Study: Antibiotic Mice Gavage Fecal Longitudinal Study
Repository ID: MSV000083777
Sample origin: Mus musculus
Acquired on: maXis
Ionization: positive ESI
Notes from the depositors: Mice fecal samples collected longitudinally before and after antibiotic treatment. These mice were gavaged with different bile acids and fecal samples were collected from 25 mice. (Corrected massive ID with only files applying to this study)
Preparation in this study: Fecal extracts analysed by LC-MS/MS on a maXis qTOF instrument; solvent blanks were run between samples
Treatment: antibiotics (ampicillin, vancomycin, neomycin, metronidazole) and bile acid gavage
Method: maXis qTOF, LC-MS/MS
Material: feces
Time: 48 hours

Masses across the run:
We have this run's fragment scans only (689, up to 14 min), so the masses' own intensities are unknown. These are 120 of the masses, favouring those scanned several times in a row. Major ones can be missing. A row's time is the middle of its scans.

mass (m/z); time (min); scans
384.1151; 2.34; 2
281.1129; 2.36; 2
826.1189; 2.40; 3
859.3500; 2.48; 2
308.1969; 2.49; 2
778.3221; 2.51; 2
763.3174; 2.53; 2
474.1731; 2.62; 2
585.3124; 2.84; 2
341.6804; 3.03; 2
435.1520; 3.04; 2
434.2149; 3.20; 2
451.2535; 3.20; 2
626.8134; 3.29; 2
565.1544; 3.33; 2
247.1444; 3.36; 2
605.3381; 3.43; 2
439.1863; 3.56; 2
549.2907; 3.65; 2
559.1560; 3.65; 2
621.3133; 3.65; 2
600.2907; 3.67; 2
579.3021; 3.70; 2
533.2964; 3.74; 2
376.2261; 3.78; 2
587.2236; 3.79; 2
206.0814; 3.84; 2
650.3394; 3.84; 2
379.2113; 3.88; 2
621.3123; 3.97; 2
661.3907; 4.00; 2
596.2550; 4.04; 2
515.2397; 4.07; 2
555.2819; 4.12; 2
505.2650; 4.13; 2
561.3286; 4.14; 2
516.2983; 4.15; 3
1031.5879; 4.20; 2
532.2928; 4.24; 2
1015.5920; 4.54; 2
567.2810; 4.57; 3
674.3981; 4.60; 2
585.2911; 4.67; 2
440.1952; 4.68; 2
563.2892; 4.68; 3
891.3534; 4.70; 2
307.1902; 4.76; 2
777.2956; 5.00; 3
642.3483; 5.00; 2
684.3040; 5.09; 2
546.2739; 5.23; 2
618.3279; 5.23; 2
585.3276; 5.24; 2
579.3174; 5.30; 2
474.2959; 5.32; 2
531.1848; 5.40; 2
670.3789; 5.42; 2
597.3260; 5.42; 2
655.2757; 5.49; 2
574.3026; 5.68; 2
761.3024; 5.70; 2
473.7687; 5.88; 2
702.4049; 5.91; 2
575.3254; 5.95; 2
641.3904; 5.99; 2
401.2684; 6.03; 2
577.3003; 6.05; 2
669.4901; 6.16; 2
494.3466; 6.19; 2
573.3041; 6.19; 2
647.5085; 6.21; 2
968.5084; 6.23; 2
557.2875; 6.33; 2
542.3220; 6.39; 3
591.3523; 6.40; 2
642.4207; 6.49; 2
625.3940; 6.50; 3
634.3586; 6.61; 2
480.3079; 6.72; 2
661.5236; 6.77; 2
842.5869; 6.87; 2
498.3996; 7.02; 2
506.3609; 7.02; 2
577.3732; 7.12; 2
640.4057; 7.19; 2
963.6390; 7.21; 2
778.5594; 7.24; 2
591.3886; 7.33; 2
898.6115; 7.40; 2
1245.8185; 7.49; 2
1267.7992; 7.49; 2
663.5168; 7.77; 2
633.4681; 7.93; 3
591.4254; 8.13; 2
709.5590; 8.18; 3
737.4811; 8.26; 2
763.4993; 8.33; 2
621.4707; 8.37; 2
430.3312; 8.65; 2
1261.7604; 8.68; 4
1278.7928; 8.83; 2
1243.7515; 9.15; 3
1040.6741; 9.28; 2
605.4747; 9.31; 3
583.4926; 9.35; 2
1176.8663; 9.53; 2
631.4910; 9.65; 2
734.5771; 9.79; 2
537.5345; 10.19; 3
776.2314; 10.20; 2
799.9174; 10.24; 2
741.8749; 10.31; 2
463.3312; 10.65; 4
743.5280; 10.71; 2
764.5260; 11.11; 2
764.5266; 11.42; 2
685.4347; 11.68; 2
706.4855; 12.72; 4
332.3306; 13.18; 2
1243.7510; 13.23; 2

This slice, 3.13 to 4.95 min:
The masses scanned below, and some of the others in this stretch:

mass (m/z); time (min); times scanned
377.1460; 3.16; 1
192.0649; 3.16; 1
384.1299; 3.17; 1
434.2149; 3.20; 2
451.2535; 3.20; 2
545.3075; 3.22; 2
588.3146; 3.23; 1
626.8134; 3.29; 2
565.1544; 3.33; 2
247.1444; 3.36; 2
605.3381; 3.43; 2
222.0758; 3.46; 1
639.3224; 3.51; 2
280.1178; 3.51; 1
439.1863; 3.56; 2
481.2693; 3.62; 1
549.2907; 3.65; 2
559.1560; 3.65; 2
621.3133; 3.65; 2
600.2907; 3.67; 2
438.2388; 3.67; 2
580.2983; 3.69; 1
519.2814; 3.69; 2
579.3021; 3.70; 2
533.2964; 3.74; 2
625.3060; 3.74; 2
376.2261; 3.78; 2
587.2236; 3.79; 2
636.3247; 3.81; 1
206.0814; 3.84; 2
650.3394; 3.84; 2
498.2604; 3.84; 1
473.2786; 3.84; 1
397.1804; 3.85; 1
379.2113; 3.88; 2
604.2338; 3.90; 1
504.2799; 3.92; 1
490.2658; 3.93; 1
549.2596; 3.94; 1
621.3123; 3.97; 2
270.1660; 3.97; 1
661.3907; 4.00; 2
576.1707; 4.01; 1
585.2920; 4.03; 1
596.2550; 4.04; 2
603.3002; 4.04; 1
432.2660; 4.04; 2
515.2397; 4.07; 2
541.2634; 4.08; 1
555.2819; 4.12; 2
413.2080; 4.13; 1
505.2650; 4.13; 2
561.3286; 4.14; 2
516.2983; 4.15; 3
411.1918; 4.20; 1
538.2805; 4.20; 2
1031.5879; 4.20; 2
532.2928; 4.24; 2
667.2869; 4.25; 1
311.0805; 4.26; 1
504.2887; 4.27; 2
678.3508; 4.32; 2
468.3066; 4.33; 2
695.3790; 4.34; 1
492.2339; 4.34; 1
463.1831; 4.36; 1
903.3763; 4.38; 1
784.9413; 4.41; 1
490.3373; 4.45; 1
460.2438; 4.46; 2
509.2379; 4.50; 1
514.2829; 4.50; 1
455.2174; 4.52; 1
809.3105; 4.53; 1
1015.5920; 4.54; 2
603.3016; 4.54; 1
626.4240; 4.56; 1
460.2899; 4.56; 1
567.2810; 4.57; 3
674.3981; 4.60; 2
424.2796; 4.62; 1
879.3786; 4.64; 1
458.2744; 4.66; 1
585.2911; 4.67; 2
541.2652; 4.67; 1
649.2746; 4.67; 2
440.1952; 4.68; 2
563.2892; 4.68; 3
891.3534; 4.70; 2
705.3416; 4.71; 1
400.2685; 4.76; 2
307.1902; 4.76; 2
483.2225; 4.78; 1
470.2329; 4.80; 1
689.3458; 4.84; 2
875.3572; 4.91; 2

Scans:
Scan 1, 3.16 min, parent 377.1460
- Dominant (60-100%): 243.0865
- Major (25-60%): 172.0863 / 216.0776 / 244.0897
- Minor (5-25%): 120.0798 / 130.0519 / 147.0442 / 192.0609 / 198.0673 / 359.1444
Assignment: Tentatively Riboflavin, Cc1cc2nc3c(=O)[nH]c(=O)nc-3n(CC(O)C(O)C(O)CO)c2cc1C (C17H20N4O6, [M+H]+). Likely class: Pteridines and derivatives.
Candidates for C17H20N4O6 [M+H]+, with the chance of each: Riboflavin, Cc1cc2nc3c(=O)[nH]c(=O)nc-3n(CC(O)C(O)C(O)CO)c2cc1C, p=58%; Cc1ccc2c(nc3c(=O)[nH]c(=O)nc-3n2CC(O)C(O)C(O)CO)c1C, p=6%; not listed, p=36%
Annotated peaks: 120.0798 = C8H10N+; 147.0442 = C9H7O2+; 172.0863 = C10H10N3+; 192.0609 = C5H10N3O5+; 198.0673 = C13H10O2+•

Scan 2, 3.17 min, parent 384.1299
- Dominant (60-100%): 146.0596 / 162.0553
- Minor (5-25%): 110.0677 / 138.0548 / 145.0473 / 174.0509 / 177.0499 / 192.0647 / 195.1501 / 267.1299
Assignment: Ion formula probably C17H22NO9+. A better scan would help confirm this.
Annotated peaks: 138.0548 = C7H8NO2+; 146.0596 = C9H8NO+; 162.0553 = C9H8NO2+; 192.0647 = C10H10NO3+

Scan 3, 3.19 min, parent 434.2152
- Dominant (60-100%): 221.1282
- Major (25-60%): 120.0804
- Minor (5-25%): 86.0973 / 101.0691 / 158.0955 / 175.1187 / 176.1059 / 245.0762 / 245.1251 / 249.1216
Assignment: Small ions: 120.0804 C8H10N+. Often a marker: 120.0804 (phenylalanine immonium); isomers are possible. No confident formula. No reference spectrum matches.

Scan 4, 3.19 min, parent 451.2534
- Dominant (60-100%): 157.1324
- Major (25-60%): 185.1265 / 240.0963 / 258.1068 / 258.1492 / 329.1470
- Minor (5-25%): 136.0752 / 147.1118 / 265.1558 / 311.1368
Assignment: No confident formula. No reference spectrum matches.

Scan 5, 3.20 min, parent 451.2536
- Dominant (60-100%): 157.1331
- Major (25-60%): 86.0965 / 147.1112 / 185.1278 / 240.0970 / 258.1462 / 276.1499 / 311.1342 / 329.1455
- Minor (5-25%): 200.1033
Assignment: Small ions: 86.0965 C5H12N+. Often a marker: 86.0965 (leucine or isoleucine immonium); isomers are possible. No confident formula. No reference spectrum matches.

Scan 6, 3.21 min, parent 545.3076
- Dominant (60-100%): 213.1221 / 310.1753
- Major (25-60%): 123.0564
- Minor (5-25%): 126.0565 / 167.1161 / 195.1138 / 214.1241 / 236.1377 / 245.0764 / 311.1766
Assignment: Ion C27H41N6O6+, likely [M+H]+ of C27H40N6O6; structure open.
Annotated peaks: 213.1221 = C8H15N5O2+•; 236.1377 = C10H16N6O+•; 245.0764 = C9H13N2O6+; 310.1753 = C15H24N3O4+

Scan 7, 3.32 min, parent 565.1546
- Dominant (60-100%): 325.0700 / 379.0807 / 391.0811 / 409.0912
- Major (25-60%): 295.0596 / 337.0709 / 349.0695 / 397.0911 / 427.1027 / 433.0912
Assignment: Composition C26H29O14+; not identified further.

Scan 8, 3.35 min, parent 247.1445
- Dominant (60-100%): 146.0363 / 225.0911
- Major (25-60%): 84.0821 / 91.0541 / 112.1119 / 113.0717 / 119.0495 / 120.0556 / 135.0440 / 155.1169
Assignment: Small ions: 112.1119 C7H14N+, 91.0541 C7H7+. Often a marker: 91.0541 (benzyl or tropylium); isomers are possible. No confident formula. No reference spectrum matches.

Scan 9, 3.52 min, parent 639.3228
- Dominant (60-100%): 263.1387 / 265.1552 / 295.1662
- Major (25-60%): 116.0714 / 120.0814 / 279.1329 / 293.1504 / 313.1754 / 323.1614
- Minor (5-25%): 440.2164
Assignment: Ion formula probably C30H47N4O11+.
Candidates for C30H46N4O11 [M+H]+, with the chance of each: CC(C)CC(NC(=O)C(NCC(=O)C(O)C(O)C(O)CO)C(C)O)C(=O)NC(Cc1ccccc1)C(=O)N1CCCC1C(=O)O (in silico), p=14%; not listed, p=86%
Annotated peaks: 116.0714 = C5H10NO2+; 120.0814 = C8H10N+; 263.1387 = C14H19N2O3+; 265.1552 = C14H21N2O3+; 279.1329 = C14H19N2O4+; 293.1504 = C15H21N2O4+; 295.1662 = C15H23N2O4+; 313.1754 = C15H25N2O5+; 323.1614 = C16H23N2O5+; 440.2164 = C21H32N2O8+•

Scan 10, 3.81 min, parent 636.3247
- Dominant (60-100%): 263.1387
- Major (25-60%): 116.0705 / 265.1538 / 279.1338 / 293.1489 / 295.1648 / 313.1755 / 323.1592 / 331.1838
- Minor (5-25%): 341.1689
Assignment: Small ions: 116.0705 C5H10NO2+. Ranked ion formulas (unconfirmed): C33H47N3NaO8+ 0.41. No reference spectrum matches.

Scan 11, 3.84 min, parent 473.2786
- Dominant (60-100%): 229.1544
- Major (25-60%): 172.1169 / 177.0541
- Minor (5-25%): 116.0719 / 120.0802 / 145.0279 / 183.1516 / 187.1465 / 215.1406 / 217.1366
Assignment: Ion formula probably C22H41N4O5S+.
Annotated peaks: 120.0802 = C8H10N+; 145.0279 = C9H5O2+; 177.0541 = C10H9O3+; 217.1366 = C10H21N2OS+; 229.1544 = C11H21N2O3+

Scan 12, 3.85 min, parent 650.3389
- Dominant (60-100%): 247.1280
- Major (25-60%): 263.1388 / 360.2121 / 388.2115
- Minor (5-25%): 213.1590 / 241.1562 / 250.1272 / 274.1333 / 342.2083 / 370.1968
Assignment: Ion C31H48N5O10+, likely [M+H]+ of C31H47N5O10; structure open.
Annotated peaks: 213.1590 = C11H21N2O2+; 241.1562 = C15H19N3+•; 247.1280 = C10H19N2O5+; 263.1388 = C14H19N2O3+; 274.1333 = C18H16N3+; 342.2083 = C24H26N2+•; 360.2121 = C16H30N3O6+; 370.1968 = C17H28N3O6+; 388.2115 = C22H30NO5+

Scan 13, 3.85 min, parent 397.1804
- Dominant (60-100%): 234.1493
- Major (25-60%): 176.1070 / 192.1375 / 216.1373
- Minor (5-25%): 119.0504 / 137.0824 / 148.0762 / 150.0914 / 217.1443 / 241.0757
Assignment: Ion formula probably C19H29N2O5S+.
Annotated peaks: 148.0762 = C9H10NO+; 150.0914 = C9H12NO+; 176.1070 = C11H14NO+; 192.1375 = C12H18NO+; 216.1373 = C14H18NO+; 234.1493 = C14H20NO2+

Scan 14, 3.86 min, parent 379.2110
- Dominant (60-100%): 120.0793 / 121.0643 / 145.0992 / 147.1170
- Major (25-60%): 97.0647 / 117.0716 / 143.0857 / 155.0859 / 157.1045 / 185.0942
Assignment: Small ions: 155.0859 C12H11+, 147.1170 C11H15+, 143.0857 C11H11+, 97.0647 C6H9O+. No confident formula. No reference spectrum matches.

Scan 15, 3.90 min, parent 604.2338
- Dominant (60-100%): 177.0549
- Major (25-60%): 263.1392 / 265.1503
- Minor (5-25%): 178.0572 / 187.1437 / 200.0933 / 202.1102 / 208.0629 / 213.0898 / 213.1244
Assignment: No confident formula. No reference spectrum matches.

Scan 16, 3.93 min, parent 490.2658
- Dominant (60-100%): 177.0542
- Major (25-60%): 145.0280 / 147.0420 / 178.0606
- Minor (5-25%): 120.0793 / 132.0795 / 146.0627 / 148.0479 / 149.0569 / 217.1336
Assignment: Ion C24H36N5O6+, likely [M+H]+ of C24H35N5O6; structure open. A better scan would help confirm this.
Annotated peaks: 145.0280 = C9H5O2+; 147.0420 = C7H5N3O+•; 177.0542 = C10H9O3+; 178.0606 = C8H8N3O2+; 217.1336 = C13H17N2O+

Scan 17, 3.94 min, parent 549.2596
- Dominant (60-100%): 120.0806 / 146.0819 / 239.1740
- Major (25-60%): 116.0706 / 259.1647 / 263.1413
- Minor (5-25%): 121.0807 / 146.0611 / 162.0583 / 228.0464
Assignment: Small ions: 120.0806 C8H10N+, 116.0706 C5H10NO2+. Often a marker: 120.0806 (phenylalanine immonium); isomers are possible. No confident formula. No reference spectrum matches.

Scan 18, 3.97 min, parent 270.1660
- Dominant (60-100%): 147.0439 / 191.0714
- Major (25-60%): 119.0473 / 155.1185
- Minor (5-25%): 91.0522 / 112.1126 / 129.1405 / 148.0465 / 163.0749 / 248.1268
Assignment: Small ions: 155.1185 C8H15N2O+, 112.1126 C7H14N+. No confident formula. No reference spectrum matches.

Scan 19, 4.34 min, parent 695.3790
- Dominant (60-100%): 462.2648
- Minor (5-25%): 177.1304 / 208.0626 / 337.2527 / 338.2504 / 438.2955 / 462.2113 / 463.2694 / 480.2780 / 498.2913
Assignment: Ion C32H59N2O12S+, likely [M+NH4]+ of C32H55NO12S; structure open. A better scan would help confirm this.
Candidates for C32H55NO12S [M+NH4]+, with the chance of each: CC(CCC(=O)NCCS(=O)(=O)O)C1CCC2C3C(O)CC4CC(OC5OC(CO)C(O)C(O)C5O)CCC4(C)C3CC(O)C12C, p=25%; not listed, p=75%
Annotated peaks: 177.1304 = C9H21OS+; 208.0626 = C13H8N2O+•; 338.2504 = C20H36NOS+; 480.2780 = C22H42NO10+; 498.2913 = C22H44NO11+

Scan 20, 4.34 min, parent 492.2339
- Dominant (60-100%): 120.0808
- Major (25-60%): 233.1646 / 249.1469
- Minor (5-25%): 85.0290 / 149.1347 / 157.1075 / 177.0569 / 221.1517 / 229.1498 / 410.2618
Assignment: Small ions: 120.0808 C8H10N+, 85.0290 C4H5O2+. Often a marker: 120.0808 (phenylalanine immonium); isomers are possible. No confident formula. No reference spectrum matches.

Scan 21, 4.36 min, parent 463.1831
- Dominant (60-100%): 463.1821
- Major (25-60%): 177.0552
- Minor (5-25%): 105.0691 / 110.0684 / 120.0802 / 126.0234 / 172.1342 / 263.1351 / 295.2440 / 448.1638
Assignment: Likely Diferuloyl putrescine, COc1cc(C=CC(=O)NCCCCNC(=O)C=Cc2ccc(O)c(OC)c2)ccc1O (C24H28N2O6, [M+Na]+). Likely class: Cinnamic acids and derivatives. This ion alone may not settle the call.
Annotated peaks: 105.0691 = C8H9+; 120.0802 = C8H10N+; 177.0552 = C10H9O3+ feruloyl acylium; 463.1821 = precursor

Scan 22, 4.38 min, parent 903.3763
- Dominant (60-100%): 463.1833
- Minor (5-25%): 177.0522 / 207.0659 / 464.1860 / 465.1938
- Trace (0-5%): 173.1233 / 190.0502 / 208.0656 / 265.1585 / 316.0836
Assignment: Elutes with scan 21, and together they fit one molecule, C24H28N2O6, as [M+Na]+ there and [2M+Na]+ here. That would make the ion C48H56N4NaO12+.
Annotated peaks: 177.0522 = C8H10NaO3+

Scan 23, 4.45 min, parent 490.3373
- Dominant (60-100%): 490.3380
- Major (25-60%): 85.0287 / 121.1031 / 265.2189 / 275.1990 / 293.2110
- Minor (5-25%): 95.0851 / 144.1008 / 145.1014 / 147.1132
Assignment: Small ions: 147.1132 C6H15N2O2+, 145.1014 C11H13+, 95.0851 C7H11+, 85.0287 C4H5O2+. No confident formula. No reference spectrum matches.

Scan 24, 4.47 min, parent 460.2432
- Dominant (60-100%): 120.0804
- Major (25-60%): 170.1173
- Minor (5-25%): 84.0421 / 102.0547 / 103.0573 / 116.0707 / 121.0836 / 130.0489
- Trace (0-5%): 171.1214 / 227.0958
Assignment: Ion formula probably C24H34N3O6+. Likely class: Carboxylic acids and derivatives. A better scan would help confirm this.
Annotated peaks: 102.0547 = C4H8NO2+; 116.0707 = C5H10NO2+; 120.0804 = C8H10N+; 130.0489 = C5H8NO3+; 170.1173 = C9H16NO2+

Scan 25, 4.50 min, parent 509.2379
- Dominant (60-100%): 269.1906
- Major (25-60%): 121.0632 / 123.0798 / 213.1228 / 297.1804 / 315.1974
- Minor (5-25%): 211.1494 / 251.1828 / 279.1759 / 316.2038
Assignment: Ion formula probably C26H37O10+. A better scan would help confirm this.

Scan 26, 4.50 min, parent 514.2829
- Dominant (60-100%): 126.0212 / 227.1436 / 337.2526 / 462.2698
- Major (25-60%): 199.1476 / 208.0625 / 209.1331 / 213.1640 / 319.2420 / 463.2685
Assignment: Composition C26H44NO7S+; not identified further. Likely class: Steroids and steroid derivatives.
Annotated peaks: 126.0212 = C2H8NO3S+; 199.1476 = C15H19+; 209.1331 = C16H17+; 213.1640 = C16H21+; 227.1436 = C16H19O+; 319.2420 = C24H31+; 337.2526 = C24H33O+; 463.2685 = C26H39O7+

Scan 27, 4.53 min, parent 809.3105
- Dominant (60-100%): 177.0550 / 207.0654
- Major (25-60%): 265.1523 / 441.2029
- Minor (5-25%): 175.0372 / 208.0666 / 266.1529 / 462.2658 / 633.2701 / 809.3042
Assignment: Ion formula probably C41H49N2O15+.
Annotated peaks: 177.0550 = C10H9O3+; 207.0654 = C11H11O4+; 441.2029 = C24H29N2O6+; 633.2701 = C36H41O10+; 809.3042 = precursor

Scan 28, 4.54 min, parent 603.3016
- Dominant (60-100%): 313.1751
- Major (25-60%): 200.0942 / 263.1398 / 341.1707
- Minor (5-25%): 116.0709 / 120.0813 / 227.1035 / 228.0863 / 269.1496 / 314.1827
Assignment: Ion formula probably C30H43N4O9+.
Annotated peaks: 116.0709 = C5H10NO2+; 120.0813 = C8H10N+; 200.0942 = C12H12N2O+•; 227.1035 = C10H15N2O4+; 228.0863 = C10H14NO5+; 263.1398 = C14H19N2O3+; 269.1496 = C13H21N2O4+; 313.1751 = C15H25N2O5+; 314.1827 = C15H26N2O5+•; 341.1707 = C16H25N2O6+

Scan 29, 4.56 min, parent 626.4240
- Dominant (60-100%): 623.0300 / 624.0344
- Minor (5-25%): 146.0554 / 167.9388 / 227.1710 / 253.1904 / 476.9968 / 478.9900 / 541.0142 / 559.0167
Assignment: No confident formula. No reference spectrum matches.

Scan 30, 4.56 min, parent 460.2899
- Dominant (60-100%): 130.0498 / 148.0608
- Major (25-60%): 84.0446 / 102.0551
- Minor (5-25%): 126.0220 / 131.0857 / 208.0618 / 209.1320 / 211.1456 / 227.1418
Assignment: Ion formula probably C23H42NO8+.
Annotated peaks: 84.0446 = C4H6NO+; 102.0551 = C4H8NO2+; 130.0498 = C5H8NO3+; 131.0857 = C10H11+; 148.0608 = C5H10NO4+; 209.1320 = C16H17+

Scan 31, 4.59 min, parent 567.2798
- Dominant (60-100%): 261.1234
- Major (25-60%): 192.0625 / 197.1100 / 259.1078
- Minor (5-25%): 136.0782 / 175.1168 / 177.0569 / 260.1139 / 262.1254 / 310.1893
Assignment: Ion formula probably C30H39N4O7+. This ion alone may not settle the call.
Annotated peaks: 177.0569 = C13H7N+•; 259.1078 = C14H15N2O3+; 261.1234 = C14H17N2O3+; 310.1893 = C16H26N2O4+•

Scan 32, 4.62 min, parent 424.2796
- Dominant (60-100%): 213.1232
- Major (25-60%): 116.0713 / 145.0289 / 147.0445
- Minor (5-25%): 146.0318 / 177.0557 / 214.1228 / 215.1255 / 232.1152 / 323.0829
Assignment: No confident formula. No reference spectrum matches.

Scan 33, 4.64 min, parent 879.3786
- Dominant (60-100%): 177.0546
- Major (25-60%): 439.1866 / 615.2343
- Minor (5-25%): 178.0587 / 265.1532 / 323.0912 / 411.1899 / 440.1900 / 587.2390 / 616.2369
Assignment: Ion C48H55N4O12+, likely [M+H]+ of C48H54N4O12; structure open.
Annotated peaks: 177.0546 = C10H9O3+; 411.1899 = C23H27N2O5+; 439.1866 = C24H27N2O6+; 587.2390 = C33H35N2O8+; 615.2343 = C34H35N2O9+

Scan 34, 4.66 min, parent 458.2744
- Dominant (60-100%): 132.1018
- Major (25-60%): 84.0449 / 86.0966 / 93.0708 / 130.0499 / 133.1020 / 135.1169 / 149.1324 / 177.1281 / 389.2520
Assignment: Composition C23H40NO8+; not identified further. Likely class: Carboxylic acids and derivatives. A better scan would help confirm this.
Annotated peaks: 84.0449 = C4H6NO+; 86.0966 = C5H12N+; 93.0708 = C7H9+; 130.0499 = C5H8NO3+; 132.1018 = C6H14NO2+; 133.1020 = C10H13+; 135.1169 = C10H15+; 149.1324 = C11H17+; 177.1281 = C12H17O+; 389.2520 = C20H37O7+ (loss of C3H3NO)

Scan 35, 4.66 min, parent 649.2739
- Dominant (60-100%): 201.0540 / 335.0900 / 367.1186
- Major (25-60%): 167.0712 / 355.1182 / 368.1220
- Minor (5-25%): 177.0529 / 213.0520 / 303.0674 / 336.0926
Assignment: Ion C35H41N2O10+, likely [M+H]+ of C35H40N2O10; structure open.
Candidates for C35H40N2O10 [M+H]+, with the chance of each: COc1cc(C=CC(=O)NCCCCNC(=O)C=Cc2cc(OC)c3c(c2)C(CO)C(c2cc(OC)c(O)c(OC)c2)O3)ccc1O (in silico), p=10%; not listed, p=90%
Annotated peaks: 167.0712 = C9H11O3+; 201.0540 = C12H9O3+; 335.0900 = C20H15O5+; 355.1182 = C20H19O6+; 367.1186 = C21H19O6+

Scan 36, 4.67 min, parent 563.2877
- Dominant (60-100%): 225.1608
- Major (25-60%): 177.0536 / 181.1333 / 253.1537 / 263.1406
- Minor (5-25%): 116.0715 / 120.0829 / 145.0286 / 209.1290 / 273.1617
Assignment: No confident formula. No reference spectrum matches.

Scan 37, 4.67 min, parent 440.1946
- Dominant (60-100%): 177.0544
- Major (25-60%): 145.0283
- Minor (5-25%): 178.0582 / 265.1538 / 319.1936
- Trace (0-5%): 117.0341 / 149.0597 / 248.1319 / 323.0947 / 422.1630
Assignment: Reads as metal adduct ion.

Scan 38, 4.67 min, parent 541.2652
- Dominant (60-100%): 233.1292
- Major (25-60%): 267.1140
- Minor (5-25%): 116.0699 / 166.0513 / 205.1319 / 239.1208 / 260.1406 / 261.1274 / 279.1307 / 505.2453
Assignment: Ion formula probably C28H37N4O7+.
Annotated peaks: 116.0699 = C5H10NO2+; 233.1292 = C13H17N2O2+; 260.1406 = C16H20O3+•; 261.1274 = C19H17O+; 279.1307 = C9H19N4O6+; 505.2453 = C28H33N4O5+ (loss of 2 H2O)

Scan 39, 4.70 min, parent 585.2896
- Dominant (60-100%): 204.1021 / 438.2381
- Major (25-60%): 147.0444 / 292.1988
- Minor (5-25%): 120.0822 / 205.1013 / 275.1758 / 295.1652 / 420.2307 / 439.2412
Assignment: Ion formula probably C30H41N4O8+. A better scan would help confirm this.
Annotated peaks: 147.0444 = C9H7O2+; 204.1021 = C12H14NO2+; 205.1013 = C16H13+; 275.1758 = C16H23N2O2+; 295.1652 = C15H23N2O4+; 438.2381 = C25H32N3O4+

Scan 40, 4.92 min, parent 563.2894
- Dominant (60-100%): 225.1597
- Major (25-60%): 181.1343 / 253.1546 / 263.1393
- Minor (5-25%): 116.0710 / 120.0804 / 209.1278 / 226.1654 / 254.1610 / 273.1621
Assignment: Ion formula probably C28H43N4O6S+.
Annotated peaks: 116.0710 = C5H10NO2+; 120.0804 = C8H10N+; 181.1343 = C10H17N2O+; 209.1278 = C11H17N2O2+; 225.1597 = C12H21N2O2+; 253.1546 = C13H21N2O3+; 263.1393 = C14H19N2O3+; 273.1621 = C13H25N2O2S+

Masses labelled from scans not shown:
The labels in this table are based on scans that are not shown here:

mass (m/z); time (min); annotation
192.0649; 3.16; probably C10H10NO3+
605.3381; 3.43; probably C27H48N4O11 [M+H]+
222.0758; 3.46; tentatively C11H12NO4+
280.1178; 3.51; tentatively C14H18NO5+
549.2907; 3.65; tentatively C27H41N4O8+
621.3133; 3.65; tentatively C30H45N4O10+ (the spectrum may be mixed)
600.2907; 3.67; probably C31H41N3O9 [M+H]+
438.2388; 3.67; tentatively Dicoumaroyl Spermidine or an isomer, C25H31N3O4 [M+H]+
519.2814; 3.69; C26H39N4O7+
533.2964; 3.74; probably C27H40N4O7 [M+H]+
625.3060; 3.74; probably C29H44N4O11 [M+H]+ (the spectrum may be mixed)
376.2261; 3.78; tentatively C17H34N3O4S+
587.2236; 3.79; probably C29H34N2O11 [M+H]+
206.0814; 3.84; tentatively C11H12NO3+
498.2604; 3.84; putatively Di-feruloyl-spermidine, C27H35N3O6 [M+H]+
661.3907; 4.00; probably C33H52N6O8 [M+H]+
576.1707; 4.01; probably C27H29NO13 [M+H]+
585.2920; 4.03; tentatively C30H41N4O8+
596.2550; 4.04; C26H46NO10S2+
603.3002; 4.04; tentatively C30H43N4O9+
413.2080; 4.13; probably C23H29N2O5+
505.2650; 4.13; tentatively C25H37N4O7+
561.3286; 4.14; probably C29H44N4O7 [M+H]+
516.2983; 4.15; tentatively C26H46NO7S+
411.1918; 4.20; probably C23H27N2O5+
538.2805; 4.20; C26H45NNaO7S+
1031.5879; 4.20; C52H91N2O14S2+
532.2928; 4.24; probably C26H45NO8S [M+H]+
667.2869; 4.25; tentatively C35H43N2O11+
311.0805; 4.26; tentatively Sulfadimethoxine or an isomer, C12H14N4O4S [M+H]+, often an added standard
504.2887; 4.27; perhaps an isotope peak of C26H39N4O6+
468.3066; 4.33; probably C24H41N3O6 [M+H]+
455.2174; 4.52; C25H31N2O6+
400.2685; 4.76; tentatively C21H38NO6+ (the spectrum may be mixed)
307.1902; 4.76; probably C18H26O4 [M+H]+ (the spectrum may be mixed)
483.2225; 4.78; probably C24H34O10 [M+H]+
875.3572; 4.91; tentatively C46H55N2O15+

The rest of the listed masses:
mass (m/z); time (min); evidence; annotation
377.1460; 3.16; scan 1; tentatively Riboflavin, C17H20N4O6 [M+H]+
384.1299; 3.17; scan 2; tentatively C17H22NO9+
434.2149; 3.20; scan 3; unlabelled
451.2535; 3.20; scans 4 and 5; unlabelled
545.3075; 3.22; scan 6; probably C27H40N6O6 [M+H]+
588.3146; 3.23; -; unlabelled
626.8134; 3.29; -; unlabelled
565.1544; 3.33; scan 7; probably C26H29O14+
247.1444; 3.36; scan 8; unlabelled
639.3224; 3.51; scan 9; tentatively C30H47N4O11+
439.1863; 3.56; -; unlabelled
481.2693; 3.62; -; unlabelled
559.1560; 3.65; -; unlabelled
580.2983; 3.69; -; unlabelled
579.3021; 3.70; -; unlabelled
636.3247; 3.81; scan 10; unlabelled
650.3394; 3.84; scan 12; probably C31H47N5O10 [M+H]+
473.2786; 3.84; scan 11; tentatively C22H41N4O5S+
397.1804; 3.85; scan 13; tentatively C19H29N2O5S+
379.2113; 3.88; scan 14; unlabelled
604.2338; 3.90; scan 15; unlabelled
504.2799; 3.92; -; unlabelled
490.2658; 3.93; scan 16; probably C24H35N5O6 [M+H]+
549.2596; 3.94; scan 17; unlabelled
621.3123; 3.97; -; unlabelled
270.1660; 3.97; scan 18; unlabelled
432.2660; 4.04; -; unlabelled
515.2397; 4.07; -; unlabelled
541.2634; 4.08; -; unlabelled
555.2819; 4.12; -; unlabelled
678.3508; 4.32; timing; probably [M+H]+ of the molecule that gives 695.3790 (C32H55NO12S)
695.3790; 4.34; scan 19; probably C32H55NO12S [M+NH4]+
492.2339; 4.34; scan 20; unlabelled
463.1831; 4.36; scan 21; likely Diferuloyl putrescine, C24H28N2O6 [M+Na]+
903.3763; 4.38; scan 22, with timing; probably [2M+Na]+ of the molecule that gives 463.1831 (likely Diferuloyl putrescine)
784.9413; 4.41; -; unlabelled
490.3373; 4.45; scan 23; unlabelled
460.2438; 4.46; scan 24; tentatively C24H34N3O6+
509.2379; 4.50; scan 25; tentatively C26H37O10+
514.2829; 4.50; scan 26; C26H44NO7S+
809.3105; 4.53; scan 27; tentatively C41H49N2O15+
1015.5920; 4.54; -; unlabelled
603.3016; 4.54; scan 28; tentatively C30H43N4O9+
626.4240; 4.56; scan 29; unlabelled
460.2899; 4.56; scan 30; tentatively C23H42NO8+
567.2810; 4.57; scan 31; tentatively C30H39N4O7+
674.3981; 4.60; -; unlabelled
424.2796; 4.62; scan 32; unlabelled
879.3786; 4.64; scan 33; probably C48H54N4O12 [M+H]+
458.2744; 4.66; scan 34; probably C23H40NO8+
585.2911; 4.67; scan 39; tentatively C30H41N4O8+
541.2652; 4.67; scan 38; tentatively C28H37N4O7+
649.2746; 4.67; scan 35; probably C35H40N2O10 [M+H]+
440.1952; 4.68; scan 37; probably a metal adduct ion
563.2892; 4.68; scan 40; tentatively C28H43N4O6S+
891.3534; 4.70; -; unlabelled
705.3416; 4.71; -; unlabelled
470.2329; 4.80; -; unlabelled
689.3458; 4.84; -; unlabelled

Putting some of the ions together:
- At 4.34 min, 2 masses probably come from one molecule, C32H55NO12S: 695.3790 [M+NH4]+ and 678.3508 [M+H]+.
- At 4.36 min, 2 masses probably come from one molecule, likely Diferuloyl putrescine (C24H28N2O6): 463.1831 [M+Na]+ and 903.3763 [2M+Na]+.